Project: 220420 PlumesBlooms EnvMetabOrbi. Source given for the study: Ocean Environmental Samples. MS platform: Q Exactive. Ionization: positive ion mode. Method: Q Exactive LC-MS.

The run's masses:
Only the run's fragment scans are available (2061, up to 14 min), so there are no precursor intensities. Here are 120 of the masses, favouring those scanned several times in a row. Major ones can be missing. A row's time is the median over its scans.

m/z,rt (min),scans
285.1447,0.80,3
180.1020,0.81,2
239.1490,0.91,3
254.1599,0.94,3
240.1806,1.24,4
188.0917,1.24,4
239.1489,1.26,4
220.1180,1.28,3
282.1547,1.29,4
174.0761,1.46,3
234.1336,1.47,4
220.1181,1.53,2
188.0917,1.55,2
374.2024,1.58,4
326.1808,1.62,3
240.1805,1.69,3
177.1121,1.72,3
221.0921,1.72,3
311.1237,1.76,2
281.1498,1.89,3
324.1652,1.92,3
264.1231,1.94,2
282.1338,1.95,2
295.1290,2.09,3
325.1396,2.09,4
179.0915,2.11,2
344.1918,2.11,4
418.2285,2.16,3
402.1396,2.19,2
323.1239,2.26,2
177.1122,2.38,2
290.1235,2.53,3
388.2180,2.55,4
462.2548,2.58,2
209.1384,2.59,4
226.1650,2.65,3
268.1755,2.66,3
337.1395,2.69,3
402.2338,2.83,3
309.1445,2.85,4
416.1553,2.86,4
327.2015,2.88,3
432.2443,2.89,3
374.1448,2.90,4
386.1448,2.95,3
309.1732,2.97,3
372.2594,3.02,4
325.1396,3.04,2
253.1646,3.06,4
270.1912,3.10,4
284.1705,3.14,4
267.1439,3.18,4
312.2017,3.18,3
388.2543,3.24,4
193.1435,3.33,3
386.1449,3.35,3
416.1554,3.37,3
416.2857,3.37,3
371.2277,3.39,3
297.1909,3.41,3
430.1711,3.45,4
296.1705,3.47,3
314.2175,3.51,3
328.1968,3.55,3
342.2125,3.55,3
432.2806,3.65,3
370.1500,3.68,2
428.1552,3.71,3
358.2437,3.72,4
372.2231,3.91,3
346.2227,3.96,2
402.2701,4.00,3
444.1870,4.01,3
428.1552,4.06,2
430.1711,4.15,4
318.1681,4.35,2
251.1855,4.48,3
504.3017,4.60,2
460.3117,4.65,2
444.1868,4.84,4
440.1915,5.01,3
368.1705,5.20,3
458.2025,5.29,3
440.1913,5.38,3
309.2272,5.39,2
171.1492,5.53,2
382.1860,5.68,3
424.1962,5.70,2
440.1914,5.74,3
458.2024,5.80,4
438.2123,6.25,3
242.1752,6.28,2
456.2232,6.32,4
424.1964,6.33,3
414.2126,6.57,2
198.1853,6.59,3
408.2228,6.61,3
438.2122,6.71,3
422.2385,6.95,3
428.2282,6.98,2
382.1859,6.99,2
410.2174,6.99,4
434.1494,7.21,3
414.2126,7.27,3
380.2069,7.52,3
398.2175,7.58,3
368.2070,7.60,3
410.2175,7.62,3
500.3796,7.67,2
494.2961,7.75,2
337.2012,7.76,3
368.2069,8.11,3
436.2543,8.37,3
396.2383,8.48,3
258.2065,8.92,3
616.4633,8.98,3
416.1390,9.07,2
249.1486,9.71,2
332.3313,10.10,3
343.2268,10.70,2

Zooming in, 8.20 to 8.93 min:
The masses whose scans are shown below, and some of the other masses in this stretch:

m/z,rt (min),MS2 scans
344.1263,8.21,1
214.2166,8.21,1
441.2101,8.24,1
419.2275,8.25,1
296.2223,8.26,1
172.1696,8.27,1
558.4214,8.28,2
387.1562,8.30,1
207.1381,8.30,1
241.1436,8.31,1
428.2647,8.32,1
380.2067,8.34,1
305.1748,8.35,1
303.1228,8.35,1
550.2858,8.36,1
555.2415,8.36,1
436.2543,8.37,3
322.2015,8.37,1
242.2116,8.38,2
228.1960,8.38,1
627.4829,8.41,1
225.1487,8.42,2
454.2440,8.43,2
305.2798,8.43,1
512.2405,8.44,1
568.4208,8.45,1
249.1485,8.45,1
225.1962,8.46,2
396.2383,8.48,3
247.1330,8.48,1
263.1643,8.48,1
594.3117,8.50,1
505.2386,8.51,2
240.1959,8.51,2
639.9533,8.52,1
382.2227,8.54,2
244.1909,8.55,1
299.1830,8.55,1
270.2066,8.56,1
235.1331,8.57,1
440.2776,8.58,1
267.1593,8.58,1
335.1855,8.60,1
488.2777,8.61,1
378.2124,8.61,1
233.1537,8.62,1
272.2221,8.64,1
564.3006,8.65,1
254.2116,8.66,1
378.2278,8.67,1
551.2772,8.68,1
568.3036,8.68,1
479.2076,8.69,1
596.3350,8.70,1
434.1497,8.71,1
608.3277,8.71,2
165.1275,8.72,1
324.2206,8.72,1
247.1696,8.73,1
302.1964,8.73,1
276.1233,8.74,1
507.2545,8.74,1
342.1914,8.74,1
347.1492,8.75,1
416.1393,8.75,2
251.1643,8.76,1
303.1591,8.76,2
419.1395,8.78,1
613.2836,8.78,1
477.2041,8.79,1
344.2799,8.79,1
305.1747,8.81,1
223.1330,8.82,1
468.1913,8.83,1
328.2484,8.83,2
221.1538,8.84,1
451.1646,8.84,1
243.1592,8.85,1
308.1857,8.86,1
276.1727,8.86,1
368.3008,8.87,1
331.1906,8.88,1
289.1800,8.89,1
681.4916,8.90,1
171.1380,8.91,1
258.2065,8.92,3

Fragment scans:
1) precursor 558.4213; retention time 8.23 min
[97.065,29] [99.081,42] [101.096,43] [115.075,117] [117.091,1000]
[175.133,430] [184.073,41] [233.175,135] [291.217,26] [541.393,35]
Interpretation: [M+NH4]+ of C27H56O10; best candidate, uncertain: PPG (9), CC(O)COC(C)COC(C)COC(C)COC(C)COC(C)COC(C)COC(C)COC(C)CO. Estimated probability 0.67. Likely class: Organooxygen compounds.
Candidates for C27H56O10 [M+NH4]+, with the chance of each: 0.67 PPG (9), CC(O)COC(C)COC(C)COC(C)COC(C)COC(C)COC(C)COC(C)COC(C)CO; 0.33 none of these
Peaks: 99.081 C6H11O+; 101.096 C6H13O+; 115.075 C6H11O2+; 117.091 C6H13O2+; 175.133 C9H19O3+; 233.175 C12H25O4+

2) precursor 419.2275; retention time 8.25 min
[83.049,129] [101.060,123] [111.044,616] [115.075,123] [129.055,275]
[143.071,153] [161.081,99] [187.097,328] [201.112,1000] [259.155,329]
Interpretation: Likely (AA-BD)2 linear, O=C(O)CCCCC(=O)OCCCCOC(=O)CCCCC(=O)OCCCCO or a close isomer (C20H34O9, [M+H]+). Estimated probability 0.80.
Peaks: 83.049 C5H7O+; 101.060 C5H9O2+; 111.044 C6H7O2+; 115.075 C6H11O2+; 129.055 C6H9O3+; 143.071 C7H11O3+; 161.081 C7H13O4+; 187.097 C9H15O4+; 201.112 C10H17O4+; 259.155 C13H23O5+

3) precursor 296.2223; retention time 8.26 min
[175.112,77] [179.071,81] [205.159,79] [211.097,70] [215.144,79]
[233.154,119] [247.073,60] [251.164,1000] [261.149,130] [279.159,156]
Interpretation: Likely formula C17H26O3 ([M+NH4]+, ion C17H30NO3+). Estimated probability 0.81.
Peaks: 205.159 C14H21O+; 215.144 C15H19O+; 233.154 C15H21O2+; 251.164 C15H23O3+

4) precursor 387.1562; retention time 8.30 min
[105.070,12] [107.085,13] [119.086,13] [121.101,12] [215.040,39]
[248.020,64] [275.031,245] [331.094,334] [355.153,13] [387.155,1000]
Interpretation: Best ion formula, uncertain: C21H27N2OS2+. Estimated probability 0.54.
Peaks: 215.040 C12H9NOS+•; 248.020 C12H10NOS2+; 275.031 C13H11N2OS2+; 331.094 C17H19N2OS2+; 387.155 precursor

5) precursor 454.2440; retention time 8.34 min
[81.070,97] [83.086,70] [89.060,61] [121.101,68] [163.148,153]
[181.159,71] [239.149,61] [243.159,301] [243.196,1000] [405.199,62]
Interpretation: Best ion formula, uncertain: C23H36NO8+. Estimated probability 0.81.
Peaks: 81.070 C6H9+; 83.086 C6H11+; 89.060 C4H9O2+; 121.101 C9H13+; 163.148 C12H19+; 181.159 C12H21O+; 239.149 C10H23O6+; 243.159 C13H23O4+; 243.196 C14H27O3+

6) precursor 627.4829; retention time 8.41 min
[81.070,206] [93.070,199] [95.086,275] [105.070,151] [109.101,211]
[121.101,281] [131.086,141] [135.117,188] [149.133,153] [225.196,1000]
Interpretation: Likely formula C36H66O8 ([M+H]+, ion C36H67O8+). This scan alone may not settle the call. Estimated probability 0.78.
Peaks: 81.070 C6H9+; 93.070 C7H9+; 95.086 C7H11+; 105.070 C8H9+; 109.101 C8H13+; 121.101 C9H13+; 131.086 C10H11+; 135.117 C10H15+; 149.133 C11H17+

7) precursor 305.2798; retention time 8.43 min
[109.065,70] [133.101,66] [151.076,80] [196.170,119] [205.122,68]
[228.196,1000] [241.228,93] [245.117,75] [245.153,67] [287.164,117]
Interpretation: Formula candidates: C16H37N2O3+ 0.18.

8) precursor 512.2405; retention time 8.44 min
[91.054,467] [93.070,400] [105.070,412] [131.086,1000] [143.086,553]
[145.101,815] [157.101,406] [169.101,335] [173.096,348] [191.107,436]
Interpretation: Formula candidates: C25H39NO8P+ 0.50. By mass alone: 169.101 C13H13+, 157.101 C12H13+, 145.101 C11H13+, 143.086 C11H11+, 131.086 C10H11+, 105.070 C8H9+, 93.070 C7H9+, 91.054 C7H7+. Commonly read as 91.054 (benzyl or tropylium), though other structures fit.

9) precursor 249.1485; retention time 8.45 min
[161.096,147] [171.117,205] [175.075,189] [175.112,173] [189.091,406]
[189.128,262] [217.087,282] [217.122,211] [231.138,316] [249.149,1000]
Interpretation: Likely formula C15H20O3 ([M+H]+, ion C15H21O3+). Estimated probability 0.83.
Peaks: 161.096 C11H13O+; 171.117 C13H15+; 175.075 C11H11O2+; 175.112 C12H15O+; 189.091 C12H13O2+; 189.128 C13H17O+; 217.122 C14H17O2+; 231.138 C15H19O2+; 249.149 precursor

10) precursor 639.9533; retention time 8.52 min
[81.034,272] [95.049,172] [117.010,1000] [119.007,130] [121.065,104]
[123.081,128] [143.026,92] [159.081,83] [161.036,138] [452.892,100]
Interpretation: By mass alone: 123.081 C8H11O+, 121.065 C8H9O+, 95.049 C6H7O+, 81.034 C5H5O+.

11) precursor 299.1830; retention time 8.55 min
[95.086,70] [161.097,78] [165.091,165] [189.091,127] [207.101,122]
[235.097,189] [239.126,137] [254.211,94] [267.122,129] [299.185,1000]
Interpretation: By mass alone: 95.086 C7H11+.

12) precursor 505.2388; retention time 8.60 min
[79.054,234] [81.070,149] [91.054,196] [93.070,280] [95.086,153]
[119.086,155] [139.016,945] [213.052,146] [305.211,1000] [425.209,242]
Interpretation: By mass alone: 119.086 C9H11+, 95.086 C7H11+, 93.070 C7H9+, 91.054 C7H7+, 81.070 C6H9+, 79.054 C6H7+. Commonly read as 91.054 (benzyl or tropylium), though other structures fit.

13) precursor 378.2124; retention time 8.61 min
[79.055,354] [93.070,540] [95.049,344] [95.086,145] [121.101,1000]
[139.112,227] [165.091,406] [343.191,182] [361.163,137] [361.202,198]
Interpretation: Likely formula C17H28O8 ([M+NH4]+, ion C17H32NO8+). Estimated probability 0.86.
Peaks: 79.055 C6H7+; 93.070 C7H9+; 95.049 C6H7O+; 95.086 C7H11+; 121.101 C9H13+; 139.112 C9H15O+; 165.091 C10H13O2+

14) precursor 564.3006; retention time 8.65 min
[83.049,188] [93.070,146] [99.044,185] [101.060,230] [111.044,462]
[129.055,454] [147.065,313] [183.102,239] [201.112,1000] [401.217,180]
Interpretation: Likely formula C26H42O12 ([M+NH4]+, ion C26H46NO12+). Estimated probability 0.89. Likely class: Carboxylic acids and derivatives. This scan alone may not settle the call.
Candidates for C26H42O12 [M+NH4]+, with the chance of each: 0.14 O=C(O)CCCCC(=O)OCCCCOC(=O)CCCCC(=O)OCCCCOC(=O)CCCCC(=O)O (in silico); 0.86 none of these
Peaks: 83.049 C5H7O+; 93.070 C7H9+; 99.044 C5H7O2+; 101.060 C5H9O2+; 111.044 C6H7O2+; 129.055 C6H9O3+; 147.065 C6H11O4+; 183.102 C10H15O3+; 201.112 C10H17O4+; 401.217 C20H33O8+

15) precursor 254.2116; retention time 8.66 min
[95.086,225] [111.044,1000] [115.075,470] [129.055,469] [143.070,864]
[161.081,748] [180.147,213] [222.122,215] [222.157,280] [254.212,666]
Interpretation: Composition C15H28NO2+; not identified further.

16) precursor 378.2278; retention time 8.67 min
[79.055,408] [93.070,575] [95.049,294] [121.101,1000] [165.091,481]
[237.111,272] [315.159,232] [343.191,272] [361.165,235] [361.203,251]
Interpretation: Likely formula C21H28O5 ([M+NH4]+, ion C21H32NO5+). Estimated probability 0.91.
Peaks: 79.055 C6H7+; 93.070 C7H9+; 95.049 C6H7O+; 121.101 C9H13+; 165.091 C10H13O2+; 237.111 C13H17O4+; 315.159 C19H23O4+; 343.191 C21H27O4+

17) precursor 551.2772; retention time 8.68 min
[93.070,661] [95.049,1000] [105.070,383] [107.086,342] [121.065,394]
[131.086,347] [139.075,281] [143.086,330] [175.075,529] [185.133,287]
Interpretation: Formula candidates: C29H44O8P+ 0.37. By mass alone: 143.086 C11H11+, 131.086 C10H11+, 121.065 C8H9O+, 107.086 C8H11+, 105.070 C8H9+, 95.049 C6H7O+, 93.070 C7H9+.

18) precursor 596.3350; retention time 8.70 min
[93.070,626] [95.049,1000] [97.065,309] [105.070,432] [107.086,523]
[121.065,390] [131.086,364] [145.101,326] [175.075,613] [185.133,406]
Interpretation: Formula candidates: C31H51NO8P+ 0.58. Under C31H51NO8P+: fragment formulas: 185.133 C14H17+, 175.075 C11H11O2+, 145.101 C11H13+, 131.086 C10H11+, 121.065 C8H9O+, 107.086 C8H11+, 105.070 C8H9+, 97.065 C6H9O+, 95.049 C6H7O+, 93.070 C7H9+.

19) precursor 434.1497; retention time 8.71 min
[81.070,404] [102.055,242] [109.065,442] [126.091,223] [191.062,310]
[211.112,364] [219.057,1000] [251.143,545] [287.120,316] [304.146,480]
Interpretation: Best ion formula, uncertain: C20H30Cl2NO5+. Estimated probability 0.61.
Peaks: 81.070 C6H9+; 102.055 C4H8NO2+; 109.065 C7H9O+; 126.091 C7H12NO+; 191.062 C12H12Cl+; 211.112 C15H15O+; 219.057 C13H12ClO+; 251.143 C18H19O+; 287.120 C18H20ClO+; 304.146 C18H23ClNO+

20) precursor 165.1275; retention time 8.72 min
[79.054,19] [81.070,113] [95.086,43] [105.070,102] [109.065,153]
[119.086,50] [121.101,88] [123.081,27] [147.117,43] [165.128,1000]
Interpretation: Composition C11H17O+; not identified further. Estimated probability 1.00.
Peaks: 79.054 C6H7+; 81.070 C6H9+; 95.086 C7H11+; 105.070 C8H9+; 109.065 C7H9O+; 119.086 C9H11+; 121.101 C9H13+; 123.081 C8H11O+; 147.117 C11H15+; 165.128 precursor

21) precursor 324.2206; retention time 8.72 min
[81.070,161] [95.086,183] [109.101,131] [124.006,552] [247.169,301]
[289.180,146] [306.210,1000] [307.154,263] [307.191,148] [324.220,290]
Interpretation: Losses from the precursor: H2O to 306.210. By mass alone: 109.101 C8H13+, 95.086 C7H11+, 81.070 C6H9+.

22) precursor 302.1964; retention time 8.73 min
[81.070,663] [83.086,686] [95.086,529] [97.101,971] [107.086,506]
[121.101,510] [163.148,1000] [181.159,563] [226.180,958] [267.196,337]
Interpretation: Composition C15H28NO5+; not identified further. Estimated probability 0.97.
Peaks: 81.070 C6H9+; 83.086 C6H11+; 95.086 C7H11+; 97.101 C7H13+; 107.086 C8H11+; 121.101 C9H13+; 163.148 C12H19+; 181.159 C12H21O+; 226.180 C13H24NO2+

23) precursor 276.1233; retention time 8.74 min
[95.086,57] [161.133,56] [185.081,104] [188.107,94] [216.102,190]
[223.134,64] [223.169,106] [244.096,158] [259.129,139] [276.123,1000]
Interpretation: Composition C15H18NO4+; not identified further. Estimated probability 0.99.
Peaks: 95.086 C7H11+; 161.133 C12H17+; 185.081 C9H13O4+; 188.107 C12H14NO+; 216.102 C13H14NO2+; 244.096 C14H14NO3+; 276.123 precursor

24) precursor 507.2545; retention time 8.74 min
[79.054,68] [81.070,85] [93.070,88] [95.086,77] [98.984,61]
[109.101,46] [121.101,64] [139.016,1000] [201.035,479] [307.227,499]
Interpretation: By mass alone: 121.101 C9H13+, 95.086 C7H11+, 93.070 C7H9+, 81.070 C6H9+, 79.054 C6H7+.

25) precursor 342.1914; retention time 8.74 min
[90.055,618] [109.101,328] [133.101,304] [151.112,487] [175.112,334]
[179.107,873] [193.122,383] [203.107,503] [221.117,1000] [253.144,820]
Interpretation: Composition C17H28NO6+; not identified further. Estimated probability 0.97.
Peaks: 90.055 C3H8NO2+; 109.101 C8H13+; 133.101 C10H13+; 151.112 C10H15O+; 175.112 C12H15O+; 179.107 C11H15O2+; 193.122 C12H17O2+; 221.117 C13H17O3+; 253.144 C14H21O4+

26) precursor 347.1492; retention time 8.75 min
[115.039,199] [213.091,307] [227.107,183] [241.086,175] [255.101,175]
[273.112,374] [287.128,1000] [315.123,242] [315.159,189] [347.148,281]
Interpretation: Best ion formula, uncertain: C19H23O6+. Estimated probability 0.75.
Peaks: 115.039 C5H7O3+; 213.091 C14H13O2+; 227.107 C15H15O2+; 241.086 C15H13O3+; 255.101 C16H15O3+; 273.112 C16H17O4+; 287.128 C17H19O4+; 315.123 C18H19O5+; 347.148 precursor

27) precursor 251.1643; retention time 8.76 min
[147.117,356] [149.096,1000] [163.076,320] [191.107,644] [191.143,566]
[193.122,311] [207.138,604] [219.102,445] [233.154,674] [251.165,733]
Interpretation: Composition C15H23O3+; not identified further. Estimated probability 1.00.
Peaks: 147.117 C11H15+; 149.096 C10H13O+; 163.076 C10H11O2+; 191.107 C12H15O2+; 191.143 C13H19O+; 193.122 C12H17O2+; 207.138 C13H19O2+; 233.154 C15H21O2+; 251.165 precursor

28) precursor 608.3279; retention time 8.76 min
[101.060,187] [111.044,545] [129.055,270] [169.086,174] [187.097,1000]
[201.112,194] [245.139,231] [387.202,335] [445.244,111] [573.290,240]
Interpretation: Likely formula C28H46O13 ([M+NH4]+, ion C28H50NO13+). Estimated probability 0.95.
Peaks: 101.060 C5H9O2+; 111.044 C6H7O2+; 129.055 C6H9O3+; 169.086 C9H13O3+; 187.097 C9H15O4+; 201.112 C10H17O4+; 245.139 C12H21O5+; 387.202 C19H31O8+; 445.244 C22H37O9+; 573.290 C28H45O12+

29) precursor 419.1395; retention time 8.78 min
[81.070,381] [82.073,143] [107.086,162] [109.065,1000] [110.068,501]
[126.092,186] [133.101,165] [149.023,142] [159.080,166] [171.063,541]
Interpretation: By mass alone: 133.101 C10H13+, 126.092 C7H12NO+, 109.065 C7H9O+, 107.086 C8H11+, 81.070 C6H9+.

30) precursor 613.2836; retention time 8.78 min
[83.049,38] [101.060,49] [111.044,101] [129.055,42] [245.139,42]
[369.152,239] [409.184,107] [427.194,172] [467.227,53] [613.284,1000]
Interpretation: Comes out with scan 28, and the two masses fit one molecule, C28H46O13, as [M+NH4]+ there and [M+Na]+ here. The ion is then C28H46NaO13+.
Peaks: 83.049 C5H7O+; 101.060 C5H9O2+; 111.044 C6H7O2+; 129.055 C6H9O3+; 245.139 C12H21O5+; 369.152 C16H26NaO8+; 409.184 C19H30NaO8+; 427.194 C19H32NaO9+; 467.227 C24H35O9+; 613.284 precursor

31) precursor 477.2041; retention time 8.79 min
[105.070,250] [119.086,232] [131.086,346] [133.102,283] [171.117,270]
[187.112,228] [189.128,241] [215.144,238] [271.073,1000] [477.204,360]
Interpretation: Formula candidates: C25H34O7P+ 0.87. Top candidate: [M+H]+ of C25H33O7P. Under C25H34O7P+: assigned ions: 271.073 C12H16O5P+, 215.144 C15H19O+, 189.128 C13H17O+, 187.112 C13H15O+, 171.117 C13H15+, 133.102 C10H13+, 131.086 C10H11+, 119.086 C9H11+, 105.070 C8H9+.

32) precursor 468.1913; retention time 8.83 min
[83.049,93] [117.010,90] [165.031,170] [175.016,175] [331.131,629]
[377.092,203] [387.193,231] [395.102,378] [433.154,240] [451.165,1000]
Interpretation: Formula candidates: C24H32NNaO5P+ 0.88; C25H32ClNNaO4+ 0.10. Top candidate: [M+Na]+ of C24H32NO5P. Under C24H32NNaO5P+: peaks explained: 451.165 C24H29NaO5P+, 395.102 C20H21NaO5P+, 83.049 C5H7O+. Losses from the precursor: NH3 to 451.165, H2O + NH3 to 433.154.

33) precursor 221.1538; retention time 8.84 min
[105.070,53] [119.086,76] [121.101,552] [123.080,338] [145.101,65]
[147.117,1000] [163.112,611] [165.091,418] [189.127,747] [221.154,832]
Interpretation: Composition C14H21O2+; not identified further. Estimated probability 1.00.
Peaks: 105.070 C8H9+; 119.086 C9H11+; 121.101 C9H13+; 123.080 C8H11O+; 145.101 C11H13+; 147.117 C11H15+; 163.112 C11H15O+; 165.091 C10H13O2+; 189.127 C13H17O+; 221.154 precursor

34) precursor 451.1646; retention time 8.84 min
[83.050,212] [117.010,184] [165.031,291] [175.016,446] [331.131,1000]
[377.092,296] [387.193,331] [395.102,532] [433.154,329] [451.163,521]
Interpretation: Best ion formula, uncertain: C19H33O8P2+. Estimated probability 0.61.
Peaks: 165.031 C5H10O4P+; 175.016 C6H8O4P+; 377.092 C15H23O7P2+; 395.102 C15H25O8P2+; 433.154 C19H31O7P2+; 451.163 precursor

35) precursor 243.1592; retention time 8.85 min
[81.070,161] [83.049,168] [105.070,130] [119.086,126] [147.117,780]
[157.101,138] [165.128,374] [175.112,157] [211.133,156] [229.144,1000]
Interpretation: Tentatively the lipid FA 12:2;O2 methyl ester (C13H22O4, [M+H]+). Estimated probability 0.54.
Peaks: 81.070 C6H9+; 83.049 C5H7O+; 105.070 C8H9+; 119.086 C9H11+; 147.117 C11H15+; 157.101 C12H13+; 165.128 C11H17O+; 175.112 C12H15O+; 211.133 C12H19O3+; 229.144 C12H21O4+

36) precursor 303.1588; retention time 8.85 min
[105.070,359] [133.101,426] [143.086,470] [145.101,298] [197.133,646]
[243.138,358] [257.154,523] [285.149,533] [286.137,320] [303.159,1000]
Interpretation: Composition C18H23O4+; not identified further. Estimated probability 1.00.
Peaks: 105.070 C8H9+; 133.101 C10H13+; 143.086 C11H11+; 145.101 C11H13+; 197.133 C15H17+; 243.138 C16H19O2+; 257.154 C17H21O2+; 285.149 C18H21O3+; 303.159 precursor

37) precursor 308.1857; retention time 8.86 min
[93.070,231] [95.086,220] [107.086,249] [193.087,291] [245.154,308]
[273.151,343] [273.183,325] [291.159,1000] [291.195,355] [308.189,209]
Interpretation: Likely formula C17H22O4 ([M+NH4]+, ion C17H26NO4+). Estimated probability 0.91.
Peaks: 93.070 C7H9+; 95.086 C7H11+; 107.086 C8H11+; 193.087 C11H13O3+; 245.154 C16H21O2+; 291.159 C17H23O4+; 308.189 precursor

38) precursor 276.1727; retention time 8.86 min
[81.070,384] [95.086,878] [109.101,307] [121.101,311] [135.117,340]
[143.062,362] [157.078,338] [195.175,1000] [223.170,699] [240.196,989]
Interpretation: Best ion formula, uncertain: C14H27ClNO2+. Estimated probability 0.73.
Peaks: 81.070 C6H9+; 95.086 C7H11+; 109.101 C8H13+; 121.101 C9H13+; 135.117 C10H15+; 143.062 C8H12Cl+; 157.078 C9H14Cl+; 195.175 C13H23O+; 240.196 C14H26NO2+

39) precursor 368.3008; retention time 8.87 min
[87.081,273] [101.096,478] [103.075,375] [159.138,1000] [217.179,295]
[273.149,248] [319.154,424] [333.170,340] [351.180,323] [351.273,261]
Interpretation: Likely formula C18H38O6 ([M+NH4]+, ion C18H42NO6+). Some main peaks are unassigned, so the spectrum may be mixed.

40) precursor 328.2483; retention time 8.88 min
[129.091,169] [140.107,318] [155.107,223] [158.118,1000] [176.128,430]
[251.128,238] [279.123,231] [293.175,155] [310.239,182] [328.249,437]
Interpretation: Likely CC(C)CC1NC(=O)CCCCCCCC(C)OC(=O)CC1O or a close isomer (C18H33NO4, [M+H]+). Estimated probability 0.75.
Peaks: 129.091 C7H13O2+; 140.107 C8H14NO+; 155.107 C9H15O2+; 158.118 C8H16NO2+; 176.128 C8H18NO3+; 328.249 precursor

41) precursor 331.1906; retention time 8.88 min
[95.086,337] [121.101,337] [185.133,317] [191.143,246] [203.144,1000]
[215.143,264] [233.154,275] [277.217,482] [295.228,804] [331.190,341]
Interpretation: Composition C20H27O4+; not identified further. Estimated probability 1.00.
Peaks: 95.086 C7H11+; 121.101 C9H13+; 185.133 C14H17+; 191.143 C13H19O+; 203.144 C14H19O+; 215.143 C15H19O+; 233.154 C15H21O2+; 331.190 precursor

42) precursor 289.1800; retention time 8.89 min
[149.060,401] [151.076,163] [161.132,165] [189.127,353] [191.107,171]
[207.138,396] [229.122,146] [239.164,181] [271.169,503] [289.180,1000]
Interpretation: Composition C18H25O3+; not identified further. Estimated probability 1.00.
Peaks: 149.060 C9H9O2+; 151.076 C9H11O2+; 161.132 C12H17+; 189.127 C13H17O+; 191.107 C12H15O2+; 207.138 C13H19O2+; 229.122 C15H17O2+; 239.164 C14H23O3+; 271.169 C18H23O2+; 289.180 precursor

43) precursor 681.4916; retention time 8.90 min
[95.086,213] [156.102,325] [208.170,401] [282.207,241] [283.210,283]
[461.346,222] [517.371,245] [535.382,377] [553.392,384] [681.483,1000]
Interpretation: By mass alone: 156.102 C8H14NO2+, 95.086 C7H11+.

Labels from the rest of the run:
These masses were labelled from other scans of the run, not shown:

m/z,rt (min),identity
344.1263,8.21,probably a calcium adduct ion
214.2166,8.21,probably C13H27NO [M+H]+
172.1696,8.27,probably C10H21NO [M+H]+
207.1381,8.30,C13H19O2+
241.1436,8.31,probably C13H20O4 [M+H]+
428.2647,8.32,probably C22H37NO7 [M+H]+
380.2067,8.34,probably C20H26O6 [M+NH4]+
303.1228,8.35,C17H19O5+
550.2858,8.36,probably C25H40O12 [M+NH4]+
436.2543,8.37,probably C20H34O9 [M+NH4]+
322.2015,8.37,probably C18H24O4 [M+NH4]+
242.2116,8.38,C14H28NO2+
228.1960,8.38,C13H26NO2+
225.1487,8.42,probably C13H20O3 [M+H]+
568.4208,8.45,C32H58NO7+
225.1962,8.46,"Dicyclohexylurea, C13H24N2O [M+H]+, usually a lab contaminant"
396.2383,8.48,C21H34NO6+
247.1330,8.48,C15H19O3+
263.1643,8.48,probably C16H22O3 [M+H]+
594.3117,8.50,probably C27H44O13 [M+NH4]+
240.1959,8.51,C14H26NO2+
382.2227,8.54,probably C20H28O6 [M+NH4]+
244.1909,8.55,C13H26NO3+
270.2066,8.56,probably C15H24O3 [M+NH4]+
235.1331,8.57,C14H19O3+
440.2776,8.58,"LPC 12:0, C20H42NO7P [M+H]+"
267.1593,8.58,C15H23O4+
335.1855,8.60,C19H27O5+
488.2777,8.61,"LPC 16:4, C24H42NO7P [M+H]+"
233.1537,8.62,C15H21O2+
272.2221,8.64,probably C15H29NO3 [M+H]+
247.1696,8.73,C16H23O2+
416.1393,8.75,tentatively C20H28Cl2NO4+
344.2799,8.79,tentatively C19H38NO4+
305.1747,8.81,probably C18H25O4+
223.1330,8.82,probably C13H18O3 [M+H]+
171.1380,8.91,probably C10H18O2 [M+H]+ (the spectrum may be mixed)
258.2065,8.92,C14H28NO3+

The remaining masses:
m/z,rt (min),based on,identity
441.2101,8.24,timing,"probably [M+Na]+ of the molecule that gives 419.2275 (likely (AA-BD)2 linear or an isomer), usually a lab contaminant"
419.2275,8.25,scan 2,"likely (AA-BD)2 linear or an isomer, C20H34O9 [M+H]+, usually a lab contaminant"
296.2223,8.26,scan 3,probably C17H26O3 [M+NH4]+
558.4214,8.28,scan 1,"tentatively PPG (9), C27H56O10 [M+NH4]+, usually a lab contaminant"
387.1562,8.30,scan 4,tentatively C21H27N2OS2+
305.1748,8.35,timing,probably [M+H]+ of the molecule that gives 322.2015 (C18H24O4)
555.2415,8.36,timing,probably [M+Na]+ of the molecule that gives 550.2858 (C25H40O12)
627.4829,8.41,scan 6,probably C36H66O8 [M+H]+
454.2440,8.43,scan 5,tentatively C23H36NO8+
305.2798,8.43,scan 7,unassigned
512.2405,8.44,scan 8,unassigned
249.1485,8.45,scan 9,probably C15H20O3 [M+H]+
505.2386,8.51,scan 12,unassigned
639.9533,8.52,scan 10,unassigned
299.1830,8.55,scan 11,unassigned
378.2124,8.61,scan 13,probably C17H28O8 [M+NH4]+
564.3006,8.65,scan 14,probably C26H42O12 [M+NH4]+
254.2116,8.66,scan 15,probably C15H28NO2+
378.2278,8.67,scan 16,probably C21H28O5 [M+NH4]+
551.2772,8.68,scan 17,unassigned
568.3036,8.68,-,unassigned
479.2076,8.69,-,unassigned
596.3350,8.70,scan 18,unassigned
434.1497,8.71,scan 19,tentatively C20H30Cl2NO5+
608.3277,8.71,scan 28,probably C28H46O13 [M+NH4]+
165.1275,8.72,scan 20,C11H17O+
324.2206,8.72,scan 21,unassigned
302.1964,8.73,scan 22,C15H28NO5+
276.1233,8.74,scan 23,C15H18NO4+
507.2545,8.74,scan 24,unassigned
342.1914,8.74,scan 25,C17H28NO6+
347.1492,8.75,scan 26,tentatively C19H23O6+
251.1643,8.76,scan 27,C15H23O3+
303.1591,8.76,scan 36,C18H23O4+
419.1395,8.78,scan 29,unassigned
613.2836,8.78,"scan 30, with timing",probably [M+Na]+ of the molecule that gives 608.3277 (C28H46O13)
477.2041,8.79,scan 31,unassigned
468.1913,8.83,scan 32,unassigned
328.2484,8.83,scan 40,"likely CC(C)CC1NC(=O)CCCCCCCC(C)OC(=O)CC1O or an isomer, C18H33NO4 [M+H]+"
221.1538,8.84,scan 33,C14H21O2+
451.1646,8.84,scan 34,tentatively C19H33O8P2+
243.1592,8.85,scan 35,"tentatively FA 12:2;O2 methyl ester, C13H22O4 [M+H]+"
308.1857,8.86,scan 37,probably C17H22O4 [M+NH4]+
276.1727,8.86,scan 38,tentatively C14H27ClNO2+
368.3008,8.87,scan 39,probably C18H38O6 [M+NH4]+ (the spectrum may be mixed)
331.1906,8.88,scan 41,C20H27O4+
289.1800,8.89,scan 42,C18H25O3+
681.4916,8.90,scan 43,unassigned

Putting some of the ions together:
- At 8.25 min, 2 masses probably come from one molecule, likely (AA-BD)2 linear or an isomer (C20H34O9), usually a lab contaminant: 419.2275 [M+H]+ and 441.2101 [M+Na]+.
- At 8.36 min, 2 masses probably come from one molecule, C25H40O12: 550.2858 [M+NH4]+ and 555.2415 [M+Na]+.
- At 8.37 min, 2 masses probably come from one molecule, C18H24O4: 322.2015 [M+NH4]+ and 305.1748 [M+H]+.
- At 8.71 min, 2 masses probably come from one molecule, C28H46O13: 608.3277 [M+NH4]+ and 613.2836 [M+Na]+.